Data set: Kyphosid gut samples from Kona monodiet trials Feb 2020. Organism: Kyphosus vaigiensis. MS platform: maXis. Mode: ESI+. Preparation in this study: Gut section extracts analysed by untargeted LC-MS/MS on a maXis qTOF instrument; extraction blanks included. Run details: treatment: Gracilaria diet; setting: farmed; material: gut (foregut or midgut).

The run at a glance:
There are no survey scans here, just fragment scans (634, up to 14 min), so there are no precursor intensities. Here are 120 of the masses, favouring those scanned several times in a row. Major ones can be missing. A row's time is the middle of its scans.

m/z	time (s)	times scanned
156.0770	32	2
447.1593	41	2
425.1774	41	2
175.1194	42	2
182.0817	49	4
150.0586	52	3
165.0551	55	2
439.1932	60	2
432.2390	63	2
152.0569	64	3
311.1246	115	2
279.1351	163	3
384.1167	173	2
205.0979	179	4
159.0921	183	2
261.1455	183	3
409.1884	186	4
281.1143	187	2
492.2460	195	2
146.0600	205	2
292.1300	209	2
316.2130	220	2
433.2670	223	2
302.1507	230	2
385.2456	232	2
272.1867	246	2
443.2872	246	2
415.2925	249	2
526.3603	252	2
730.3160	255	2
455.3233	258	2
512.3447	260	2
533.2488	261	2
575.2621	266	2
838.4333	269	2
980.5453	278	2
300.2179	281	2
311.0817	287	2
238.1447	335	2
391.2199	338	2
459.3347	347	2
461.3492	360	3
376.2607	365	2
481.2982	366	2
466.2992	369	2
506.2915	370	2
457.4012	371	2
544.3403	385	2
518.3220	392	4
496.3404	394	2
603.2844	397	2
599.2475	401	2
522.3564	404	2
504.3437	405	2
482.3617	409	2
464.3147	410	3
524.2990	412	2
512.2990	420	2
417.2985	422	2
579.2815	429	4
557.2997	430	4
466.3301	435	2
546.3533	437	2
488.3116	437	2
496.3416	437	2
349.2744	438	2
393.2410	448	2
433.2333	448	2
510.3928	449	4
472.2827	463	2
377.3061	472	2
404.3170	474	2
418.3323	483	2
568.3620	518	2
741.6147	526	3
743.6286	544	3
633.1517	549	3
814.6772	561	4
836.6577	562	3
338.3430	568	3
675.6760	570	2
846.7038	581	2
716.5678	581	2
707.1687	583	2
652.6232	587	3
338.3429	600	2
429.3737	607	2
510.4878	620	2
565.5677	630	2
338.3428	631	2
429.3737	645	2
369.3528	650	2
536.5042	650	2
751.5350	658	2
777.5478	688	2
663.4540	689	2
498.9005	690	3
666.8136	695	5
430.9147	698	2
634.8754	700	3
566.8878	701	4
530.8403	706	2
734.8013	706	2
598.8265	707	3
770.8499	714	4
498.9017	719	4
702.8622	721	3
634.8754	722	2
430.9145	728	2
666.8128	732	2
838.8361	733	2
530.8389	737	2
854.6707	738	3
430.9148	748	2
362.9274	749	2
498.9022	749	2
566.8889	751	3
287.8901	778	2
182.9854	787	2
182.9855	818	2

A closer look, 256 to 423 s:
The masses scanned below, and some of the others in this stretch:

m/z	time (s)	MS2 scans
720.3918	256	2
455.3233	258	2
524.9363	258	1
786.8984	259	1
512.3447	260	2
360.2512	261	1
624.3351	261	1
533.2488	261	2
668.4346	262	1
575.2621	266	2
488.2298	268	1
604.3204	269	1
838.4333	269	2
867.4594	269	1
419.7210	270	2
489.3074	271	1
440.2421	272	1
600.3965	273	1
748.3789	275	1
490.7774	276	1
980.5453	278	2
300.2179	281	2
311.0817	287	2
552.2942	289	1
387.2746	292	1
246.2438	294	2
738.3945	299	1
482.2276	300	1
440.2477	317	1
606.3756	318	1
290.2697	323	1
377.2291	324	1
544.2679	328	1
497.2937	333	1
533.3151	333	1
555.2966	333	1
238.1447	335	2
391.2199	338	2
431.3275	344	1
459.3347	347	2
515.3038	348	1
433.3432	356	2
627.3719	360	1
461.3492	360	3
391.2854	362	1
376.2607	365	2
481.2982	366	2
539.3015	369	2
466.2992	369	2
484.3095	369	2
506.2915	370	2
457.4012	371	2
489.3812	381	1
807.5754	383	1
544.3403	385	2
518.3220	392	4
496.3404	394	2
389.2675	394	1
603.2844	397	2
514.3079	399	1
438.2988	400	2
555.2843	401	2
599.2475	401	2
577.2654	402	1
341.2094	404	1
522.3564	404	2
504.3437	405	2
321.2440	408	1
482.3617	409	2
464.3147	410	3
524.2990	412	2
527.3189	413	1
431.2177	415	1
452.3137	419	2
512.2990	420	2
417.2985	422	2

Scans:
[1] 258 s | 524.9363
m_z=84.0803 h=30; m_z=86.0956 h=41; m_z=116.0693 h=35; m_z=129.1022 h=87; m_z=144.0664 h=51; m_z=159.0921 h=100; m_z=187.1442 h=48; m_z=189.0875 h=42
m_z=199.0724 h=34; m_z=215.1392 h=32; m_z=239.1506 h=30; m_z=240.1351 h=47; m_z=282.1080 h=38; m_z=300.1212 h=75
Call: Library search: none. No formula scored well. Low-mass fragments fit 86.0956 C5H12N+, 84.0803 C5H10N+. Possible markers: 86.0956 (leucine or isoleucine immonium), 84.0803 (lysine or pipecolate immonium).

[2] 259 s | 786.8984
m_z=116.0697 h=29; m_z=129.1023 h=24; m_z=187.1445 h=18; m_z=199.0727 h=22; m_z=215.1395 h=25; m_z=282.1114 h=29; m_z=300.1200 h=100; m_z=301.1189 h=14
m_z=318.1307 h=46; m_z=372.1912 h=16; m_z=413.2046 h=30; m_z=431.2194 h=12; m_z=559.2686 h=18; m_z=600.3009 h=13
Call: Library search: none. No formula scored well. Low-mass fragments fit 129.1023 C6H13N2O+, 116.0697 C5H10NO2+.

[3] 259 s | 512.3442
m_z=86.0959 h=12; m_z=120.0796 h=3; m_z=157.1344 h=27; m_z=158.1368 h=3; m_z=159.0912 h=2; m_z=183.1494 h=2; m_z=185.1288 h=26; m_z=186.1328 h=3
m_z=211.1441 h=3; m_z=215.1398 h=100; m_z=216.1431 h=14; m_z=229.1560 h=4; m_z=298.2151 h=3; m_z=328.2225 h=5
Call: C25H46N5O6+; most likely C25H45N5O6 as [M+H]+. No structure assigned. A better scan would help confirm this.
Peaks: m/z 328.2225 C16H30N3O4+; m/z 215.1398 C10H19N2O3+; m/z 185.1288 C9H17N2O2+; m/z 157.1344 C8H17N2O+; m/z 86.0959 C5H12N+

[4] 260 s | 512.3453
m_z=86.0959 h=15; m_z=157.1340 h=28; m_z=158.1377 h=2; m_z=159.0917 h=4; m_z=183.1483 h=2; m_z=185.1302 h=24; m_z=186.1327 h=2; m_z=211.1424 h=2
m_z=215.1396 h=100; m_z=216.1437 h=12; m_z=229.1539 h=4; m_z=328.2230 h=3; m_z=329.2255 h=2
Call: Tentative composition C25H46N5O6+.
Peaks: m/z 229.1539 C11H21N2O3+; m/z 215.1396 C10H19N2O3+; m/z 159.0917 C10H11N2+; m/z 157.1340 C8H17N2O+; m/z 86.0959 C5H12N+

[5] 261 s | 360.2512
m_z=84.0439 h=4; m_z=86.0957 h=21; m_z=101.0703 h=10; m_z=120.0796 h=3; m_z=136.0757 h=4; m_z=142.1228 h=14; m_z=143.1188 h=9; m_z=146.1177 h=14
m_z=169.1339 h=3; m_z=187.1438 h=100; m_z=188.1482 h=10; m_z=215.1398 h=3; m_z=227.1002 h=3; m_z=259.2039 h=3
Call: C17H34N3O5+; most likely C17H33N3O5 as [M+H]+. No structure assigned.
Peaks: m/z 187.1438 C9H19N2O2+; m/z 146.1177 C7H16NO2+; m/z 143.1188 C7H15N2O+; m/z 142.1228 C8H16NO+; m/z 136.0757 C8H10NO+; m/z 101.0703 C4H9N2O+; m/z 86.0957 C5H12N+

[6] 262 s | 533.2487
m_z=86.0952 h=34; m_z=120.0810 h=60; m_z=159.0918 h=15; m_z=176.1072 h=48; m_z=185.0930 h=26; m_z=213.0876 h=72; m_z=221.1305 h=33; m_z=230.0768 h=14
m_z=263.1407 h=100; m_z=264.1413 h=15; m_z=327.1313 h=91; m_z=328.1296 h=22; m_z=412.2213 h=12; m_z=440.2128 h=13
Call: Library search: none. No formula scored well. Low-mass fragments fit 159.0918 C10H11N2+, 120.0810 C8H10N+. Possible markers: 120.0810 (phenylalanine immonium).

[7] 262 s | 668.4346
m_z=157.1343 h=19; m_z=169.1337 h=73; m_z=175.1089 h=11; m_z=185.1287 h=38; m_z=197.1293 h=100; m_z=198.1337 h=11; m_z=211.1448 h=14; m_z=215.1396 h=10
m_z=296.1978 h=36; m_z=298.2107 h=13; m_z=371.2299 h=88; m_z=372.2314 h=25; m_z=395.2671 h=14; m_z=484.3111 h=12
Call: C32H58N7O8+; most likely C32H57N7O8 as [M+H]+. No structure assigned.
Peaks: m/z 371.2299 C17H31N4O5+; m/z 298.2107 C13H26N6O2+•; m/z 296.1978 C15H26N3O3+; m/z 215.1396 C10H19N2O3+; m/z 211.1448 C11H19N2O2+; m/z 197.1293 C10H17N2O2+; m/z 185.1287 C9H17N2O2+; m/z 169.1337 C9H17N2O+; m/z 157.1343 C8H17N2O+

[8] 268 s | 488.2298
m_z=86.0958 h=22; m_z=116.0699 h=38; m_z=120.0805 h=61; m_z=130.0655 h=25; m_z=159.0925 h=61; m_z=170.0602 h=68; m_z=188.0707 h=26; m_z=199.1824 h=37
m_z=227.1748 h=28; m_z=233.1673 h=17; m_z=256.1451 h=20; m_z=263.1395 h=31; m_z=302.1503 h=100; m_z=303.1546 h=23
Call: Likely NC(Cc1c[nH]c2ccccc12)C(=O)N1CCCC1C(=O)NC(Cc1c[nH]c2ccccc12)C(=O)O or a close isomer (C27H29N5O4, [M+H]+).
Peaks: m/z 302.1503 C16H20N3O3+; m/z 263.1395 C14H19N2O3+; m/z 256.1451 C15H18N3O+; m/z 188.0707 C11H10NO2+; m/z 170.0602 C11H8NO+; m/z 159.0925 C10H11N2+; m/z 130.0655 C9H8N+; m/z 120.0805 C8H10N+; m/z 116.0699 C5H10NO2+; m/z 86.0958 C5H12N+

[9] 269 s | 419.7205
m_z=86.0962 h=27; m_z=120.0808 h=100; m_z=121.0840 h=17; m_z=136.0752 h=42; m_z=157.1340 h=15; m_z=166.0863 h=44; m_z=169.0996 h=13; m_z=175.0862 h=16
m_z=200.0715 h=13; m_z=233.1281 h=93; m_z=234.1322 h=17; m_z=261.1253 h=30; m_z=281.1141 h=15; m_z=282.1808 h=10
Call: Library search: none. No formula scored well. Low-mass fragments fit 157.1340 C8H17N2O+, 120.0808 C8H10N+, 86.0962 C5H12N+. Possible markers: 120.0808 (phenylalanine immonium), 86.0962 (leucine or isoleucine immonium).

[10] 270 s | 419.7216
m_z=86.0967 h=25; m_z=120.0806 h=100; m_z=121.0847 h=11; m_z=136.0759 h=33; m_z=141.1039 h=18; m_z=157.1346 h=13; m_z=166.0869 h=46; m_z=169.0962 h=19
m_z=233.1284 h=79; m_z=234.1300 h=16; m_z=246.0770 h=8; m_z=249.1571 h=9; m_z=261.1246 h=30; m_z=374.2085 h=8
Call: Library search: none. No formula scored well. Low-mass fragments fit 166.0869 C9H12NO2+, 136.0759 C8H10NO+, 120.0806 C8H10N+, 86.0967 C5H12N+. Possible markers: 136.0759 (tyrosine immonium), 120.0806 (phenylalanine immonium), 86.0967 (leucine or isoleucine immonium).

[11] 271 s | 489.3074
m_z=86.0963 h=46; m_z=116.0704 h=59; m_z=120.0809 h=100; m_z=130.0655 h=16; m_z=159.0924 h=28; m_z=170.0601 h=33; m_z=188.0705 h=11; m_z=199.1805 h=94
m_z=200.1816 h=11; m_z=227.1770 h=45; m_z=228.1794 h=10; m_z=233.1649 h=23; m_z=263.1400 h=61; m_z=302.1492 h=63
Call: C26H41N4O5+; most likely C26H40N4O5 as [M+H]+. No structure assigned. Likely class: Polypeptides.
Chance of each structure for C26H40N4O5 [M+H]+: CCC(C)C(NC(=O)C(N)CC(C)C)C(=O)NC(Cc1ccccc1)C(=O)N1CCCC1C(=O)O (in silico), p=7%; CC(C)CC(N)C(=O)NC(CC(C)C)C(=O)NC(Cc1ccccc1)C(=O)N1CCCC1C(=O)O (in silico), p=7%; not listed, p=86%
Peaks: m/z 302.1492 C16H20N3O3+; m/z 263.1400 C14H19N2O3+; m/z 233.1649 C14H21N2O+; m/z 199.1805 C11H23N2O+; m/z 188.0705 C11H10NO2+; m/z 170.0601 C11H8NO+; m/z 159.0924 C10H11N2+; m/z 130.0655 C9H8N+; m/z 120.0809 C8H10N+; m/z 116.0704 C5H10NO2+; m/z 86.0963 C5H12N+

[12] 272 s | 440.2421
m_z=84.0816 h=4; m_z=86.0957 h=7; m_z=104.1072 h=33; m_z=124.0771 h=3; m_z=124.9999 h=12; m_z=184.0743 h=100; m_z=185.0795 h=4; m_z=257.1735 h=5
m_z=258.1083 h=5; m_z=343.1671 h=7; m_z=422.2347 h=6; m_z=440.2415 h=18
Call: Ion formula C19H39NO8P+; adduct and structure open.

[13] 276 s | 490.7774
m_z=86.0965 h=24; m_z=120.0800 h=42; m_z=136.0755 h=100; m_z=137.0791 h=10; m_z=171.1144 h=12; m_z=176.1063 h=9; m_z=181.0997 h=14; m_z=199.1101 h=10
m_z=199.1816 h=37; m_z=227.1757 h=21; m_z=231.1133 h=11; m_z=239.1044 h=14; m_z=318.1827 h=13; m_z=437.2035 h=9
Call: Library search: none. No formula scored well. Low-mass fragments fit 120.0800 C8H10N+, 86.0965 C5H12N+. Possible markers: 120.0800 (phenylalanine immonium), 86.0965 (leucine or isoleucine immonium).

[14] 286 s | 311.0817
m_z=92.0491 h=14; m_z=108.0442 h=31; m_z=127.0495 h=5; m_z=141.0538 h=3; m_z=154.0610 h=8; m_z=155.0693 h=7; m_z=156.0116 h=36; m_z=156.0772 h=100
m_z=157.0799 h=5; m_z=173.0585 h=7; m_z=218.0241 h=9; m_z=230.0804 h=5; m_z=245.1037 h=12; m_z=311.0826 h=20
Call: [M+H]+ of C12H14N4O4S, probably Sulfadimethoxine, COc1cc(NS(=O)(=O)c2ccc(N)cc2)nc(OC)n1.
Chance of each structure for C12H14N4O4S [M+H]+: Sulfadimethoxine, COc1cc(NS(=O)(=O)c2ccc(N)cc2)nc(OC)n1, p=79%; sulphamoprine, COc1cc(OC)nc(NS(=O)(=O)c2ccc(N)cc2)n1, p=9%; Sulfadoxine, COc1ncnc(NS(=O)(=O)c2ccc(N)cc2)c1OC, p=5%; not listed, p=7%
Peaks: m/z 311.0826 precursor; m/z 245.1037 C12H13N4O2+; m/z 218.0241 C6H8N3O4S+ from *S(=O)(=O)Nc1cc(OC)nc(OC)n1; m/z 156.0772 C6H10N3O2+ from *Nc1cc(OC)nc(OC)n1; m/z 156.0116 C6H6NO2S+ from *S(=O)(=O)c1ccc(N)cc1; m/z 154.0610 C6H8N3O2+ from *Nc1cc(OC)nc(OC)n1; m/z 127.0495 C5H7N2O2+; m/z 108.0442 C6H6NO+; m/z 92.0491 C6H6N+ from *c1ccc(N)cc1

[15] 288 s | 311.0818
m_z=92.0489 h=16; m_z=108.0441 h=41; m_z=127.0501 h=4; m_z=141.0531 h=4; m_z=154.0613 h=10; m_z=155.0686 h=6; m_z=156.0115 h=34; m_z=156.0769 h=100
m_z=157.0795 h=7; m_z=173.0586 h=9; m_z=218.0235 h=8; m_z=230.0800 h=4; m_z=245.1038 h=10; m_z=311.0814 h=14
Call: [M+H]+ of C12H14N4O4S, probably Sulfadimethoxine, COc1cc(NS(=O)(=O)c2ccc(N)cc2)nc(OC)n1.
Chance of each structure for C12H14N4O4S [M+H]+: Sulfadimethoxine, COc1cc(NS(=O)(=O)c2ccc(N)cc2)nc(OC)n1, p=79%; sulphamoprine, COc1cc(OC)nc(NS(=O)(=O)c2ccc(N)cc2)n1, p=9%; Sulfadoxine, COc1ncnc(NS(=O)(=O)c2ccc(N)cc2)c1OC, p=5%; not listed, p=7%
Peaks: m/z 311.0814 precursor; m/z 245.1038 C12H13N4O2+; m/z 218.0235 C6H8N3O4S+ from *S(=O)(=O)Nc1cc(OC)nc(OC)n1; m/z 156.0769 C6H10N3O2+ from *Nc1cc(OC)nc(OC)n1; m/z 156.0115 C6H6NO2S+ from *S(=O)(=O)c1ccc(N)cc1; m/z 154.0613 C6H8N3O2+ from *Nc1cc(OC)nc(OC)n1; m/z 108.0441 C6H6NO+; m/z 92.0489 C6H6N+ from *c1ccc(N)cc1

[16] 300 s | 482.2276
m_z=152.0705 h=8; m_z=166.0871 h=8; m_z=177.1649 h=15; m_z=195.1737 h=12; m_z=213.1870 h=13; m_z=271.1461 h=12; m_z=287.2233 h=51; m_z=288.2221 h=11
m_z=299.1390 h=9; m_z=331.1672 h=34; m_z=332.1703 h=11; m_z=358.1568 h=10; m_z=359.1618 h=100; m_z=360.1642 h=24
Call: Tentative composition C26H32N3O6+. A better scan would help confirm this.
Peaks: m/z 359.1618 C19H23N2O5+; m/z 331.1672 C21H21N3O+•; m/z 299.1390 C17H19N2O3+; m/z 195.1737 C13H23O+; m/z 166.0871 C9H12NO2+; m/z 152.0705 C8H10NO2+

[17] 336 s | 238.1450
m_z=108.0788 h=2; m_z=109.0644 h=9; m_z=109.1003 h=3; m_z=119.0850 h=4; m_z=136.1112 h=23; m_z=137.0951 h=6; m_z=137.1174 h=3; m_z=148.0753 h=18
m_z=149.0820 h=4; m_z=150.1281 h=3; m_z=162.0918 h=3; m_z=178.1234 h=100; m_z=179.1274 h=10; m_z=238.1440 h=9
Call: C13H20NO3+; most likely C13H19NO3 as [M+H]+. No structure assigned.
Peaks: m/z 238.1440 precursor; m/z 178.1234 C11H16NO+; m/z 148.0753 C9H10NO+; m/z 137.0951 C9H13O+; m/z 136.1112 C9H14N+; m/z 109.0644 C7H9O+

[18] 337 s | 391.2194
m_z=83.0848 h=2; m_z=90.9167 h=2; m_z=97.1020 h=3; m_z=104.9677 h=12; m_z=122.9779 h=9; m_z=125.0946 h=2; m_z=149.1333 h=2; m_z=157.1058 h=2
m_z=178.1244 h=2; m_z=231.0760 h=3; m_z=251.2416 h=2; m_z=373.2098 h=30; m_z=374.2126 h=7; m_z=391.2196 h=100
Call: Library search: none. No formula scored well. Low-mass fragments fit 97.1020 C7H13+, 83.0848 C6H11+.

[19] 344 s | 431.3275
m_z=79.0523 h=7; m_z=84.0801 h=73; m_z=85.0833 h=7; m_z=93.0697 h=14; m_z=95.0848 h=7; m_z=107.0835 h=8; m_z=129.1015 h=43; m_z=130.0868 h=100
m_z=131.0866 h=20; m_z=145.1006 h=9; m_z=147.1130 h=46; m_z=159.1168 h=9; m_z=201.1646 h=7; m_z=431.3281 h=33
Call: Lipid FA 20:5 amide of lysine (C26H42N2O3, [M+H]+), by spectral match. Double-bond position and branching are not determined.
Peaks: m/z 431.3281 precursor; m/z 201.1646 C15H21+; m/z 159.1168 C12H15+; m/z 147.1130 C6H15N2O2+; m/z 145.1006 C11H13+; m/z 130.0868 C6H12NO2+; m/z 129.1015 C6H13N2O+; m/z 95.0848 C7H11+; m/z 93.0697 C7H9+; m/z 84.0801 C5H10N+

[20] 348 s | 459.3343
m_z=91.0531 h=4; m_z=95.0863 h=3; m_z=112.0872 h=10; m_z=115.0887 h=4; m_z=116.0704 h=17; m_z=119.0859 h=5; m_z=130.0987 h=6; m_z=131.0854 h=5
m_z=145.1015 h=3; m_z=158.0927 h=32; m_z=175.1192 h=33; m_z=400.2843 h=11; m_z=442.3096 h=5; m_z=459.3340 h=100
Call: C26H43N4O3+; most likely C26H42N4O3 as [M+H]+. No structure assigned.
Peaks: m/z 459.3340 precursor; m/z 400.2843 C25H38NO3+; m/z 175.1192 C6H15N4O2+; m/z 158.0927 C6H12N3O2+; m/z 145.1015 C11H13+; m/z 131.0854 C10H11+; m/z 119.0859 C9H11+; m/z 116.0704 C5H10NO2+; m/z 112.0872 C5H10N3+; m/z 95.0863 C7H11+

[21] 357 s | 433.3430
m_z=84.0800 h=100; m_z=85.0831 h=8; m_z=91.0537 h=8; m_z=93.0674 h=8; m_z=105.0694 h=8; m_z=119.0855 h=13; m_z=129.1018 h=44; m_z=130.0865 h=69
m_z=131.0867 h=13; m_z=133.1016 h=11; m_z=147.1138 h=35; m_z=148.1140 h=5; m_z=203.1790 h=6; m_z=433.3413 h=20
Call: Probably FA 20:4 amide of lysine, C26H44N2O3, as [M+H]+.
Peaks: m/z 433.3413 precursor; m/z 203.1790 C15H23+; m/z 133.1016 C10H13+; m/z 130.0865 C6H12NO2+; m/z 129.1018 C6H13N2O+; m/z 119.0855 C9H11+; m/z 105.0694 C8H9+; m/z 91.0537 C7H7+; m/z 84.0800 C5H10N+

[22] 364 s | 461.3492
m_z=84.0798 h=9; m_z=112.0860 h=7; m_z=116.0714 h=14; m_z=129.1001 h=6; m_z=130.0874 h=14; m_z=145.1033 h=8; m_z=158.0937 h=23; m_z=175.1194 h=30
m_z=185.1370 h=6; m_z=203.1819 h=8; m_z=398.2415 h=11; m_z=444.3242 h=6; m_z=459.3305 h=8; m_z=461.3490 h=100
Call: Probably FA 20:4 amide of arginine, C26H44N4O3, as [M+H]+.
Peaks: m/z 461.3490 precursor; m/z 444.3242 C26H42N3O3+; m/z 175.1194 C6H15N4O2+; m/z 116.0714 C5H10NO2+; m/z 112.0860 C5H10N3+; m/z 84.0798 C5H10N+

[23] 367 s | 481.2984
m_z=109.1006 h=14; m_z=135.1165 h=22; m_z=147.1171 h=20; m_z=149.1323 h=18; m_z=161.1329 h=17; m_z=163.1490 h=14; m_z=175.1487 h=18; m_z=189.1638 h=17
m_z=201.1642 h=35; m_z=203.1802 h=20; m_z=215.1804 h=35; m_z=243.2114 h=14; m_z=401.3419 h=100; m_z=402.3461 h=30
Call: C27H45O5S+; most likely C27H48O7S as [M+H-2H2O]+. No structure assigned. Likely class: Steroids and steroid derivatives.
Peaks: m/z 401.3419 C27H45O2+; m/z 243.2114 C18H27+; m/z 215.1804 C16H23+; m/z 203.1802 C15H23+; m/z 201.1642 C15H21+; m/z 189.1638 C14H21+; m/z 175.1487 C13H19+; m/z 163.1490 C12H19+; m/z 161.1329 C12H17+; m/z 149.1323 C11H17+; m/z 147.1171 C11H15+; m/z 135.1165 C10H15+; m/z 109.1006 C8H13+

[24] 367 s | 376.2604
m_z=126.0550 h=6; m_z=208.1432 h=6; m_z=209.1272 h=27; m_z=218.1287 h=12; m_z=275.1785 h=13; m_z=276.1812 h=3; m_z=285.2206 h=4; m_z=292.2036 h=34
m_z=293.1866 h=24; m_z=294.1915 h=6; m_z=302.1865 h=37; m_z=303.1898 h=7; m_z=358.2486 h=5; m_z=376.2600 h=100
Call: [M+H]+ of C21H33N3O3, probably CC(C)(C)C(=O)Nc1cc(NC(=O)C(C)(C)C)cc(NC(=O)C(C)(C)C)c1.
Chance of each structure for C21H33N3O3 [M+H]+: CC(C)(C)C(=O)Nc1cc(NC(=O)C(C)(C)C)cc(NC(=O)C(C)(C)C)c1, p=70%; not listed, p=30%
Peaks: m/z 376.2600 precursor; m/z 358.2486 C21H32N3O2+; m/z 302.1865 C17H24N3O2+; m/z 293.1866 C16H25N2O3+; m/z 292.2036 C18H28O3+•; m/z 285.2206 C20H29O+; m/z 218.1287 C12H16N3O+; m/z 209.1272 C11H17N2O2+; m/z 208.1432 C11H18N3O+; m/z 126.0550 C6H8NO2+

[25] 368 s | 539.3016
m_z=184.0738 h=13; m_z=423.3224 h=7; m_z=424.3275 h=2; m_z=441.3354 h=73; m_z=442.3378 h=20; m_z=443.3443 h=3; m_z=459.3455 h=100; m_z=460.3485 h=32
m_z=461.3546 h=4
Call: C27H48NaO7S+; most likely C27H48O7S as [M+Na]+. No structure assigned.
Peaks: m/z 459.3455 C27H48NaO4+; m/z 441.3354 C27H46NaO3+

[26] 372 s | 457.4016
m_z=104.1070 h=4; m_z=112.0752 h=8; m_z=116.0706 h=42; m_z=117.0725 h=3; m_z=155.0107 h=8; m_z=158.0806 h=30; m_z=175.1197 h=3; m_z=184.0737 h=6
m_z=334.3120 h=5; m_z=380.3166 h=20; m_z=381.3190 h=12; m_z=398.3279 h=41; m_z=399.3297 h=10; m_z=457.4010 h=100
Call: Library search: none. Tentative formulas, best first: C26H53N2O4+, score 0.68. Top candidate: [M+H]+ of C26H52N2O4. Under C26H53N2O4+: fragment formulas: 398.3279 C23H44NO4+, 380.3166 C23H42NO3+, 158.0806 C7H12NO3+, 116.0706 C5H10NO2+, 112.0752 C6H10NO+, 104.1070 C5H14NO+. Mass differences fit C3H9N to 398.3279.

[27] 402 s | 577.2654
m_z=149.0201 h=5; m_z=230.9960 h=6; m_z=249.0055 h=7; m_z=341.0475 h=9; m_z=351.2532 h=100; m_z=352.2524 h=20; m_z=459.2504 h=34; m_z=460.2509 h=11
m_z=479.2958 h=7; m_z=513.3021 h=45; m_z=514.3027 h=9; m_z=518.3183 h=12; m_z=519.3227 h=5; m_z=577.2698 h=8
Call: A weak lead: SQMG 16:1, C25H46O11S, [M+Na]+. This ion alone may not settle the call.
Peaks: m/z 577.2698 precursor; m/z 513.3021 C25H46NaO9+; m/z 479.2958 C25H44NaO7+; m/z 351.2532 C21H35O4+; m/z 249.0055 C8H9O7S+; m/z 230.9960 C8H7O6S+; m/z 149.0201 C6H6NaO3+

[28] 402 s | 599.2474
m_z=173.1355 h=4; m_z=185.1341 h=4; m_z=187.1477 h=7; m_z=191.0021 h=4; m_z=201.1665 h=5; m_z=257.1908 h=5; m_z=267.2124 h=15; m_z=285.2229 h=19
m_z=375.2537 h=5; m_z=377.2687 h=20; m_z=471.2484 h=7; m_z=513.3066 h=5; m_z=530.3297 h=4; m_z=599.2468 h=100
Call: Comes out with scan 27, and together they fit one molecule, C25H46O11S, as [M+Na]+ there and [M+2Na-H]+ here. From this scan alone: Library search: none. No formula scored well.

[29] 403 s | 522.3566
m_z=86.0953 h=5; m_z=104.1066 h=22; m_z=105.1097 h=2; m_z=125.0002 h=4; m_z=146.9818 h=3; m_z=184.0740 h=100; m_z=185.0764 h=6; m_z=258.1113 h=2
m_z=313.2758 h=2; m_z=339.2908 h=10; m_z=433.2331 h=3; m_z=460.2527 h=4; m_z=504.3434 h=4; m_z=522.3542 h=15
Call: Ion formula C26H53NO7P+; adduct and structure open.
Peaks: m/z 522.3542 precursor; m/z 504.3434 C26H51NO6P+; m/z 339.2908 C21H39O3+; m/z 184.0740 C5H15NO4P+; m/z 104.1066 C5H14NO+

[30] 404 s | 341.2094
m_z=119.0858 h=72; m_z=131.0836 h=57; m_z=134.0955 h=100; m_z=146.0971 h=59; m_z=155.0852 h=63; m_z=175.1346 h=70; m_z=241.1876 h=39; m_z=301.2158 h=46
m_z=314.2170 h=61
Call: Ion formula C20H30NaO3+; adduct and structure open. A better scan would help confirm this. Some main peaks are unassigned, so the spectrum may be mixed.

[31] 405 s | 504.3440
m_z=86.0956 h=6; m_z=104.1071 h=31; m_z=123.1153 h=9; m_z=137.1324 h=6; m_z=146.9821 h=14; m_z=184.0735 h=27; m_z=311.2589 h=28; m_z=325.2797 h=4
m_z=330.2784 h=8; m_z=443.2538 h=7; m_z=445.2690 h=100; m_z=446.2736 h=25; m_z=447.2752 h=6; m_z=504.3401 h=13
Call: A weak lead: LPC O-16:0, C24H52NO6P, [M+Na]+.
Peaks: m/z 504.3401 precursor; m/z 445.2690 C21H43NaO6P+; m/z 330.2784 C22H36NO+; m/z 311.2589 C19H35O3+; m/z 146.9821 C2H5NaO4P+; m/z 137.1324 C10H17+; m/z 104.1071 C5H14NO+; m/z 86.0956 C5H12N+

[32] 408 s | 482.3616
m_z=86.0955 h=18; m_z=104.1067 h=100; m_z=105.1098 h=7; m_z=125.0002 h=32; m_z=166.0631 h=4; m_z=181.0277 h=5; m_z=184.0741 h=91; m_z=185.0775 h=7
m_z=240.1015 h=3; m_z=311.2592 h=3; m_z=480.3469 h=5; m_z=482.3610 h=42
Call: Elutes with scan 31, and the two masses fit one molecule, C24H52NO6P, as [M+Na]+ there and [M+H]+ here. [M+H]+ of LPC O-16:0, C24H52NO6P; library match, given at the level the spectrum supports.
Peaks: m/z 482.3610 precursor; m/z 184.0741 C5H15NO4P+; m/z 166.0631 C5H13NO3P+; m/z 125.0002 C2H6O4P+; m/z 104.1067 C5H14NO+; m/z 86.0955 C5H12N+

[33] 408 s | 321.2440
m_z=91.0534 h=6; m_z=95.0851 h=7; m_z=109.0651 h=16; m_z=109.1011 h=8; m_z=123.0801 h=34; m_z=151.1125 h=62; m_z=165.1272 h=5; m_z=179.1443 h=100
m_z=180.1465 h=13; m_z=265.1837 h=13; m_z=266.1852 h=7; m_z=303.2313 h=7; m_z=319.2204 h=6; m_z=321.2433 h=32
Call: Ion formula C20H33O3+; adduct and structure open.

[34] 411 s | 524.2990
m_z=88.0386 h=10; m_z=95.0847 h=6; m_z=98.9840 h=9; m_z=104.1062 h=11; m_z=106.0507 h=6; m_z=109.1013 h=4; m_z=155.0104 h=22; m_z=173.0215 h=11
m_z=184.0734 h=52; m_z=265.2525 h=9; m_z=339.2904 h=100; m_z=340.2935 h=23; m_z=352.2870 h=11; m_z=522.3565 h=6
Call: A weak lead: LPS 18:1, C24H46NO9P, [M+H]+.
Peaks: m/z 339.2904 C21H39O3+; m/z 265.2525 C18H33O+; m/z 184.0734 C5H15NO4P+; m/z 173.0215 C3H10O6P+; m/z 155.0104 C3H8O5P+; m/z 109.1013 C8H13+; m/z 106.0507 C3H8NO3+; m/z 104.1062 C5H14NO+; m/z 98.9840 H4O4P+; m/z 95.0847 C7H11+; m/z 88.0386 C3H6NO2+

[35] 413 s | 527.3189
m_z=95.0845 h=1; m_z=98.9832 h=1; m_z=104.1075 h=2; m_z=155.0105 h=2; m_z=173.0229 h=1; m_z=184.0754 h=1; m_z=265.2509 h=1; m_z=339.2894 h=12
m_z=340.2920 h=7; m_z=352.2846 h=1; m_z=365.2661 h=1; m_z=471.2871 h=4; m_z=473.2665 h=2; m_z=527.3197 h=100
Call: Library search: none. No formula scored well. Low-mass fragments fit 104.1075 C5H14NO+. Possible markers: 104.1075 (choline).

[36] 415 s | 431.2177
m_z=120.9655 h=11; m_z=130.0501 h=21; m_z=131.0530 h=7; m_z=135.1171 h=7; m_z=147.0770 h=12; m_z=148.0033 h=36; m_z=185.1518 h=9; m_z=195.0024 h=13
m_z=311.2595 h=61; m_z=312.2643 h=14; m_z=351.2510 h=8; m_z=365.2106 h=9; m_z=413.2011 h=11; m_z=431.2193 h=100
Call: Ion formula C19H37NaO7P+; adduct and structure open.

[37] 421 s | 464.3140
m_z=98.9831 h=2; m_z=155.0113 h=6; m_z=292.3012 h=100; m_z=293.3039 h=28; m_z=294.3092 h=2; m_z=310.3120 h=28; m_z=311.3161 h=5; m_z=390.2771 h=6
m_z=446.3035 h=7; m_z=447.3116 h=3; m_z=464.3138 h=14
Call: C23H46NO6P, seen as [M+H]+: LPE O-18:2. Double-bond position and branching are not determined.
Peaks: m/z 464.3138 precursor; m/z 446.3035 C23H45NO5P+; m/z 390.2771 C20H41NO4P+; m/z 310.3120 C20H40NO+; m/z 292.3012 C20H38N+

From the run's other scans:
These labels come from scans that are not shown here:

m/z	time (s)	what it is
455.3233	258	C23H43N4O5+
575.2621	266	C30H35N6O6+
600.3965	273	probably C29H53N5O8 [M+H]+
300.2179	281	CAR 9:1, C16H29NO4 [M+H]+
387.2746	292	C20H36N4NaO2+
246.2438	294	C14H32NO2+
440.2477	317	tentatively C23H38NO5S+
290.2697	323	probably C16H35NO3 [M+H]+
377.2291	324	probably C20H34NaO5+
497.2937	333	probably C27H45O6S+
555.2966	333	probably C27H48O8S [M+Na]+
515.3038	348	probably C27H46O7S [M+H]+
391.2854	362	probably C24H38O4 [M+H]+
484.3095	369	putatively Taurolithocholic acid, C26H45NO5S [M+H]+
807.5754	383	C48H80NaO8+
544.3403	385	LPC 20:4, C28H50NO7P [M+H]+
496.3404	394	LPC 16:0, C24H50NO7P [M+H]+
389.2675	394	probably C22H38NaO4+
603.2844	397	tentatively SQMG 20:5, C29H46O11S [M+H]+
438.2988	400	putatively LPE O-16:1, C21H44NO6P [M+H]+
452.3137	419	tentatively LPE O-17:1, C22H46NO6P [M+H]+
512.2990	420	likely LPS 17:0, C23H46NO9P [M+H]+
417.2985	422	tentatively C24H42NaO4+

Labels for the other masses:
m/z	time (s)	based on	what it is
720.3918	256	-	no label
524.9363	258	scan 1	no label
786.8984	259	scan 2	no label
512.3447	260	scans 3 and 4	probably C25H45N5O6 [M+H]+
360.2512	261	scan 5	probably C17H33N3O5 [M+H]+
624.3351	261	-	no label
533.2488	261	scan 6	no label
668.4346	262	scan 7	probably C32H57N7O8 [M+H]+
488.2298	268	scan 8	likely NC(Cc1c[nH]c2ccccc12)C(=O)N1CCCC1C(=O)NC(Cc1c[nH]c2ccccc12)C(=O)O or an isomer, C27H29N5O4 [M+H]+
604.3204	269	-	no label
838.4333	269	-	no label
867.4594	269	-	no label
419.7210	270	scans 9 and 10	no label
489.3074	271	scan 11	probably C26H40N4O5 [M+H]+
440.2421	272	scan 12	probably C19H39NO8P+
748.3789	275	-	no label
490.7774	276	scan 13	no label
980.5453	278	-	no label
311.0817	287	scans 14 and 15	likely Sulfadimethoxine, C12H14N4O4S [M+H]+, often an added standard
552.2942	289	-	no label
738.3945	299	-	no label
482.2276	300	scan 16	tentatively C26H32N3O6+
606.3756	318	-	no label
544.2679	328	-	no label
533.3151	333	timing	probably [M+H]+ of the molecule that gives 555.2966 (C27H48O8S)
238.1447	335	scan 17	probably C13H19NO3 [M+H]+
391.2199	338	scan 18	no label
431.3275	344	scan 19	putatively FA 20:5 amide of lysine, C26H42N2O3 [M+H]+
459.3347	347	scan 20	probably C26H42N4O3 [M+H]+
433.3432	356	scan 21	likely FA 20:4 amide of lysine, C26H44N2O3 [M+H]+
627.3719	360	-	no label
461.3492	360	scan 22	likely FA 20:4 amide of arginine, C26H44N4O3 [M+H]+
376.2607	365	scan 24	likely CC(C)(C)C(=O)Nc1cc(NC(=O)C(C)(C)C)cc(NC(=O)C(C)(C)C)c1, C21H33N3O3 [M+H]+, usually a lab contaminant
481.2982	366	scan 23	probably C27H48O7S [M+H-2H2O]+
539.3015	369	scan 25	probably C27H48O7S [M+Na]+
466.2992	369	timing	probably [M+H-H2O]+ of the molecule that gives 484.3095 (putatively Taurolithocholic acid)
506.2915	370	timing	probably [M+Na]+ of the molecule that gives 484.3095 (putatively Taurolithocholic acid)
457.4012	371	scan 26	no label
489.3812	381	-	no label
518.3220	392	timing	probably [M+Na]+ of the molecule that gives 496.3404 (LPC 16:0)
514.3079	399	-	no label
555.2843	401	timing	probably [M+H]+ of the molecule that gives 577.2654 (tentatively SQMG 16:1)
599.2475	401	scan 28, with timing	probably [M+2Na-H]+ of the molecule that gives 577.2654 (tentatively SQMG 16:1)
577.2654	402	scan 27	tentatively SQMG 16:1, C25H46O11S [M+Na]+
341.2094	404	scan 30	probably C20H30NaO3+ (the spectrum may be mixed)
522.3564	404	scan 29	C26H53NO7P+
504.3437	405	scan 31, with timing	probably [M+Na]+ of the molecule that gives 482.3617 (putatively LPC O-16:0)
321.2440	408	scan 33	probably C20H33O3+
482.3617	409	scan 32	putatively LPC O-16:0, C24H52NO6P [M+H]+
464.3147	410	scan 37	putatively LPE O-18:2, C23H46NO6P [M+H]+
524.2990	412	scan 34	tentatively LPS 18:1, C24H46NO9P [M+H]+
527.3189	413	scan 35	no label
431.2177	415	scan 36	probably C19H37NaO7P+

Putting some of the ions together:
- At 333 s, 2 masses probably come from one molecule, C27H48O8S: 555.2966 [M+Na]+ and 533.3151 [M+H]+.
- At 369 s, 3 masses probably come from one molecule, putatively Taurolithocholic acid (C26H45NO5S): 484.3095 [M+H]+, 506.2915 [M+Na]+ and 466.2992 [M+H-H2O]+.
- At 394 s, 2 masses probably come from one molecule, LPC 16:0 (C24H50NO7P): 496.3404 [M+H]+ and 518.3220 [M+Na]+.
- At 402 s, 3 masses probably come from one molecule, tentatively SQMG 16:1 (C25H46O11S): 577.2654 [M+Na]+, 555.2843 [M+H]+ and 599.2475 [M+2Na-H]+.
- At 409 s, 2 masses probably come from one molecule, putatively LPC O-16:0 (C24H52NO6P): 482.3617 [M+H]+ and 504.3437 [M+Na]+.